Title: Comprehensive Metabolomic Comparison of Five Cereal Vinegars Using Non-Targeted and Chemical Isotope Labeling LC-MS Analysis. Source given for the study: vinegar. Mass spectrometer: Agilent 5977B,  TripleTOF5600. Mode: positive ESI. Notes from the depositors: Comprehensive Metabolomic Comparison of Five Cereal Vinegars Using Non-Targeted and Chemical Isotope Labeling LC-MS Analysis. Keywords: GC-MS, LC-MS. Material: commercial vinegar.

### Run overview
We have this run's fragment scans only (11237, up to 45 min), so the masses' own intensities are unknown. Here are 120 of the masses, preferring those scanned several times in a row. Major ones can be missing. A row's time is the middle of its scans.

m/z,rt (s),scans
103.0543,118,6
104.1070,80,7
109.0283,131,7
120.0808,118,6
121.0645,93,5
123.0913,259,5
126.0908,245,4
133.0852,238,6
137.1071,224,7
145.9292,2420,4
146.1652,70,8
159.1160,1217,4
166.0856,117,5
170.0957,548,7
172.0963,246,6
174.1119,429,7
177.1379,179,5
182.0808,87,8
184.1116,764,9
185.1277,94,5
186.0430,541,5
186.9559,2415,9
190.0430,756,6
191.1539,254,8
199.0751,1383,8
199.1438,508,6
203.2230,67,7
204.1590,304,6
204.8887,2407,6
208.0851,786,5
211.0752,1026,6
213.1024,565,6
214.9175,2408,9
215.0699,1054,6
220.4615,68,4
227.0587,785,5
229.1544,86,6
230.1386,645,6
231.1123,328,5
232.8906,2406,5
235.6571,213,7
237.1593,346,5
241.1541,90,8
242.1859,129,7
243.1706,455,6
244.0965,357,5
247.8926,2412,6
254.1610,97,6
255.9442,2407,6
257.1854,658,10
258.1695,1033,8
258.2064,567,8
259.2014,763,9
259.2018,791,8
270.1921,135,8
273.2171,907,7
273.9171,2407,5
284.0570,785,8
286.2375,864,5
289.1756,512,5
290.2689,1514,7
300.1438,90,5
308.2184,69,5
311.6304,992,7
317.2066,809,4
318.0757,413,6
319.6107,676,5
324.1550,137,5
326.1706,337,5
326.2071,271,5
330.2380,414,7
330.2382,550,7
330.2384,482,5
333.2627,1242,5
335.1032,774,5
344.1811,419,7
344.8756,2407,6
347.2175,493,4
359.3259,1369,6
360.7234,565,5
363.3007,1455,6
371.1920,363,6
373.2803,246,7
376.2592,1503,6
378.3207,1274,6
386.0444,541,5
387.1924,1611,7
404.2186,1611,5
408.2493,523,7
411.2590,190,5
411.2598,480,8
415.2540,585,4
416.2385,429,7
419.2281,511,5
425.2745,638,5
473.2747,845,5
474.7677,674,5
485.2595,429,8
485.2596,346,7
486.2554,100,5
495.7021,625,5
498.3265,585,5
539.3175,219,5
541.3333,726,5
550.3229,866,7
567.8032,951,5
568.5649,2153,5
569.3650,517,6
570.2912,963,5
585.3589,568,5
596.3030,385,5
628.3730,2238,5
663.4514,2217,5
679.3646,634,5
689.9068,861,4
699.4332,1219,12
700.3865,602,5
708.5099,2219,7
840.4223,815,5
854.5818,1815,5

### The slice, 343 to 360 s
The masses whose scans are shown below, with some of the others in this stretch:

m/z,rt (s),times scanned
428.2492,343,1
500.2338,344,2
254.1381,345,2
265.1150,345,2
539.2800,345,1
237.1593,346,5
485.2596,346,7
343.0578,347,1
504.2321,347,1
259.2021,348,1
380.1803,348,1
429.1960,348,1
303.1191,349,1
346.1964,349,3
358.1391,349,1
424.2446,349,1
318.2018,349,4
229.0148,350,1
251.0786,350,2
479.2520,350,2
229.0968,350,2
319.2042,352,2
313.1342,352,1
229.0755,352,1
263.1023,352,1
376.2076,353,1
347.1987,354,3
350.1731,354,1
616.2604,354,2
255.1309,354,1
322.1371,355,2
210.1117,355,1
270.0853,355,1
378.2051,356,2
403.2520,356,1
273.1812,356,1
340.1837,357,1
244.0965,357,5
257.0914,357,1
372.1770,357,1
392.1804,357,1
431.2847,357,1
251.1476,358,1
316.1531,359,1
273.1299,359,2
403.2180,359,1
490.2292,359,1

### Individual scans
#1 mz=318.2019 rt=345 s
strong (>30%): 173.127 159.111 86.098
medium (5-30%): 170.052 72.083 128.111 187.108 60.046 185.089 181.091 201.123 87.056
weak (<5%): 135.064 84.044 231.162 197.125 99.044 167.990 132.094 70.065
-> The ion is C14H28N3O5+. This scan alone may not settle the call.

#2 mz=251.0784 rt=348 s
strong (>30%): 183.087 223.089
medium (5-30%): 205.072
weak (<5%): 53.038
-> The ion is C13H12N2NaO2+. Another ion of the same compound would help confirm this. Much of the strong signal is not assigned to this ion.

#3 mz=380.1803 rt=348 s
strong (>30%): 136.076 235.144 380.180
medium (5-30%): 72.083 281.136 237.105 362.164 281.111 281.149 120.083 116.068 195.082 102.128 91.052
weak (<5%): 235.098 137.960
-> Tentative composition C18H26N3O6+. Confidence 0.68.
Assigned peaks: 102.128 = C6H16N+ | 136.076 = C8H10NO+ | 195.082 = C14H11O+ | 235.098 = C13H15O4+ | 235.144 = C13H19N2O2+ | 281.136 = C13H19N3O4+• | 281.149 = C14H21N2O4+ (loss of C4H5NO2) | 380.180 = precursor

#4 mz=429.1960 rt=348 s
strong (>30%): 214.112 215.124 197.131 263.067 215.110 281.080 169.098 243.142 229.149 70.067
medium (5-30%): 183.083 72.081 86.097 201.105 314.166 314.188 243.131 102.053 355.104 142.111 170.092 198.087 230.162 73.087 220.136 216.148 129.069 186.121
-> Fragments with one fitting formula: 86.097 C5H12N+, 72.081 C4H10N+. Often a marker: 86.097 (leucine or isoleucine immonium); isomers are possible.

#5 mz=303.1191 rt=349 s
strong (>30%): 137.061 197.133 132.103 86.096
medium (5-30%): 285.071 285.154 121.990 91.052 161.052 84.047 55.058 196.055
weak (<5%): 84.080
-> Fragments with one fitting formula: 132.103 C6H14NO2+, 86.096 C5H12N+. Often a marker: 86.096 (leucine or isoleucine immonium); isomers are possible.

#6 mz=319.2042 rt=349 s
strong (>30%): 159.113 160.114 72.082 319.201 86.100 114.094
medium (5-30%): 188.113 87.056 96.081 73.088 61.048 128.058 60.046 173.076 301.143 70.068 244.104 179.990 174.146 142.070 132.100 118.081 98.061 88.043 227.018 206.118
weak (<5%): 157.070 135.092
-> Fragments with one fitting formula: 96.081 C6H10N+, 87.056 C3H7N2O+, 60.046 C2H6NO+.

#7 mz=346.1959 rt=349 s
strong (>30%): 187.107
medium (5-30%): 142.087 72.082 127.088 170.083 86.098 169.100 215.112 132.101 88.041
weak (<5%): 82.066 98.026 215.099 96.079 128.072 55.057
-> Tentatively Asp-Val-Leu, CC(C)CC(NC(=O)C(NC(=O)C(N)CC(=O)O)C(C)C)C(=O)O or a related isomer (C15H27N3O6, [M+H]+). Confidence 0.51. Likely class: Polypeptides.
Chance of each structure for C15H27N3O6 [M+H]+: Asp-Val-Leu, CC(C)CC(NC(=O)C(NC(=O)C(N)CC(=O)O)C(C)C)C(=O)O, p=0.13 | Asp-Val-Ile, CCC(C)C(NC(=O)C(NC(=O)C(N)CC(=O)O)C(C)C)C(=O)O, p=0.08 | none of these, p=0.79
Assigned peaks: 72.082 = C4H10N+ | 82.066 = C5H8N+ | 127.088 = C6H11N2O+ | 132.101 = C6H14NO2+ | 142.087 = C7H12NO2+ | 187.107 = C8H15N2O3+

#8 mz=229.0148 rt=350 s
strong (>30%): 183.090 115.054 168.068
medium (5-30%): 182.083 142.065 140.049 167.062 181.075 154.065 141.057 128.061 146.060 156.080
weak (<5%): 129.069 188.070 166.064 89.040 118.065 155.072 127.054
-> No confident match or formula.

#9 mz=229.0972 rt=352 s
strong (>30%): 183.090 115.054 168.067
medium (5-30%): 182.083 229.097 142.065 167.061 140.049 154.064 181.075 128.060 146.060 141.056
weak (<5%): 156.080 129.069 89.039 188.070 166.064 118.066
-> Likely formula C13H12N2O2 ([M+H]+, ion C13H13N2O2+).

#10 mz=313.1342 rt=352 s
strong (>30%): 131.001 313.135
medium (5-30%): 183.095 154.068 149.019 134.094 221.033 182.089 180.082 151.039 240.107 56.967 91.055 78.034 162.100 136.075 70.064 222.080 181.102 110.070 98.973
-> Fragments with one fitting formula: 91.055 C7H7+, 78.034 C5H4N+. Often a marker: 91.055 (benzyl or tropylium); isomers are possible.

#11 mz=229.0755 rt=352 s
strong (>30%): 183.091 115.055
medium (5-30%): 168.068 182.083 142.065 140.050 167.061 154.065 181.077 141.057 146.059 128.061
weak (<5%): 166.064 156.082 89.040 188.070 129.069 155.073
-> Unassigned.

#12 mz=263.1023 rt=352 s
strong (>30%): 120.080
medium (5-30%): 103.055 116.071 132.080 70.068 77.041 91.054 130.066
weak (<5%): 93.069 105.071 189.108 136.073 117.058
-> Tentative composition C13H15N2O4+. Confidence 0.61.
Chance of each structure for C13H14N2O4 [M+H]+: O=C(O)CC1NC(=O)C(Cc2ccccc2)NC1=O, p=0.06 | 2-(3-benzyl-2,5-dioxopiperazin-1-yl)acetic acid, O=C(O)CN1CC(=O)NC(Cc2ccccc2)C1=O, p=0.05 | none of these, p=0.89
Assigned peaks: 91.054 = C7H7+ | 103.055 = C8H7+ | 105.071 = C8H9+ | 116.071 = C5H10NO2+ | 120.080 = C8H10N+ | 130.066 = C9H8N+ | 132.080 = C9H10N+

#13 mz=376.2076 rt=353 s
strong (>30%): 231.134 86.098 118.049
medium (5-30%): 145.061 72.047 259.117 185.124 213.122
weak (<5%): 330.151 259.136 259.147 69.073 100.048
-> Likely formula C16H29N3O7 ([M+H]+, ion C16H30N3O7+). Confidence 0.97.
Chance of each structure for C16H29N3O7 [M+H]+: CCC(C)C(NC(=O)C(N)CC(O)C(=O)O)C(=O)NC(C(=O)O)C(C)C (in silico), p=0.07 | CC(C)CC(NC(=O)C(N)CC(O)C(=O)O)C(=O)NC(C(=O)O)C(C)C (in silico), p=0.04 | none of these, p=0.89
Assigned peaks: 86.098 = C5H12N+ | 118.049 = C4H8NO3+ | 145.061 = C5H9N2O3+ | 231.134 = C10H19N2O4+

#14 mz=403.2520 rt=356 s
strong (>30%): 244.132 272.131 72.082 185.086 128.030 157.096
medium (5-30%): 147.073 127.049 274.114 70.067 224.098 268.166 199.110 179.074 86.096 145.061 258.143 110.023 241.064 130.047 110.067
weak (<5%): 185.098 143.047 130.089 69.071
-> Fragments with one fitting formula: 145.061 C5H9N2O3+, 86.096 C5H12N+, 72.082 C4H10N+.

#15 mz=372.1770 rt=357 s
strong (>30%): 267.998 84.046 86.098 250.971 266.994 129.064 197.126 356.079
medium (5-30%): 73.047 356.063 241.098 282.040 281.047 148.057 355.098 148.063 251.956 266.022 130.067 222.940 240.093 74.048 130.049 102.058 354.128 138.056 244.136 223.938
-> Fragments with one fitting formula: 138.056 C7H8NO2+.

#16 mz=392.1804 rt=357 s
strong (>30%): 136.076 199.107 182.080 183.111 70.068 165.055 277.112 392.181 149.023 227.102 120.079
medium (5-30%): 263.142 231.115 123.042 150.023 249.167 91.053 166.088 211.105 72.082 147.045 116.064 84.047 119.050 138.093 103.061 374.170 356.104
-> The ion is C19H26N3O6+. Confidence 0.91.
Assigned peaks: 91.053 = C7H7+ | 119.050 = C8H7O+ | 123.042 = C5H5N3O+• | 136.076 = C8H10NO+ | 147.045 = C9H7O2+ | 149.023 = C8H5O3+ | 165.055 = C9H9O3+ | 182.080 = C9H12NO3+ | 227.102 = C10H15N2O4+ | 263.142 = C17H17N3+• | 374.170 = C19H24N3O5+ (loss of H2O) | 392.181 = precursor

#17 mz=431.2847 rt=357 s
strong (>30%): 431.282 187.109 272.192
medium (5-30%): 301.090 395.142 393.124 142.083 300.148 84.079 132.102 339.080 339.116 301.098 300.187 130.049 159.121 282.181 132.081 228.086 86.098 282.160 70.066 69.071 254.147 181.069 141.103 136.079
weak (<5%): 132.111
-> Fragments with one fitting formula: 141.103 C7H13N2O+, 132.081 C9H10N+, 69.071 C5H9+.

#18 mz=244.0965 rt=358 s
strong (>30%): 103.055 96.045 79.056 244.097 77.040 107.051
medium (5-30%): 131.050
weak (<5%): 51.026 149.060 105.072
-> The ion is C14H14NO3+. Confidence 0.94.
Assigned peaks: 96.045 = C5H6NO+ | 103.055 = C8H7+ | 131.050 = C9H7O+ | 149.060 = C9H9O2+ (loss of C5H5NO) | 244.097 = precursor

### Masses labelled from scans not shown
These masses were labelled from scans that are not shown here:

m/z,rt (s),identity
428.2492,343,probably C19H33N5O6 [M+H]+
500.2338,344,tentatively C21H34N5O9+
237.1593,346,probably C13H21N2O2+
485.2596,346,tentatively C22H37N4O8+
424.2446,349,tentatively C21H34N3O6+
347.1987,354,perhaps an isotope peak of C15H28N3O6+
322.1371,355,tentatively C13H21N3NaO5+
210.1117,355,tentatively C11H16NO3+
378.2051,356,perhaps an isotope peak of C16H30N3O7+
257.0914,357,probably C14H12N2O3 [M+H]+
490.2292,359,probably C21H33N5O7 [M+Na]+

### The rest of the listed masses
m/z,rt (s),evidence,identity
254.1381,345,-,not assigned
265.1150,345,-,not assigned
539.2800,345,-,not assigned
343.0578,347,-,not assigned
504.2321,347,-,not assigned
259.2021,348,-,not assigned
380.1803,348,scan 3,tentatively C18H26N3O6+
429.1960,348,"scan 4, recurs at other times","not assigned (perhaps background, or a peak's tail)"
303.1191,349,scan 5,not assigned
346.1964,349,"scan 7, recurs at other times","tentatively Asp-Val-Leu or an isomer, C15H27N3O6 [M+H]+ (perhaps background, or a peak's tail)"
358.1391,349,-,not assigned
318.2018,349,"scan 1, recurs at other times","probably C14H28N3O5+ (perhaps background, or a peak's tail)"
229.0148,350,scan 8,not assigned
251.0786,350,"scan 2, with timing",probably [M+Na]+ of the molecule that gives 229.0968 (C13H12N2O2)
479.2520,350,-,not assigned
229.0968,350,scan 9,probably C13H12N2O2 [M+H]+
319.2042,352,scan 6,not assigned
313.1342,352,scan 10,not assigned
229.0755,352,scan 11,not assigned
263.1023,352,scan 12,tentatively C13H15N2O4+
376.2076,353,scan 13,probably C16H29N3O7 [M+H]+
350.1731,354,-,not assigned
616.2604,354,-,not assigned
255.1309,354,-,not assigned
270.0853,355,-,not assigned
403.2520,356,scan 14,not assigned
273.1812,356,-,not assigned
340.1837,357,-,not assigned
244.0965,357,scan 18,C14H14NO3+
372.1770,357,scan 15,not assigned
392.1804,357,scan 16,C19H26N3O6+
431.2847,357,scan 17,not assigned
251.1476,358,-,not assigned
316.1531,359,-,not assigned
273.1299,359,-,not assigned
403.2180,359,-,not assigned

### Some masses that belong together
- At 350 s, 2 masses probably come from one molecule, C13H12N2O2: 229.0968 [M+H]+ and 251.0786 [M+Na]+.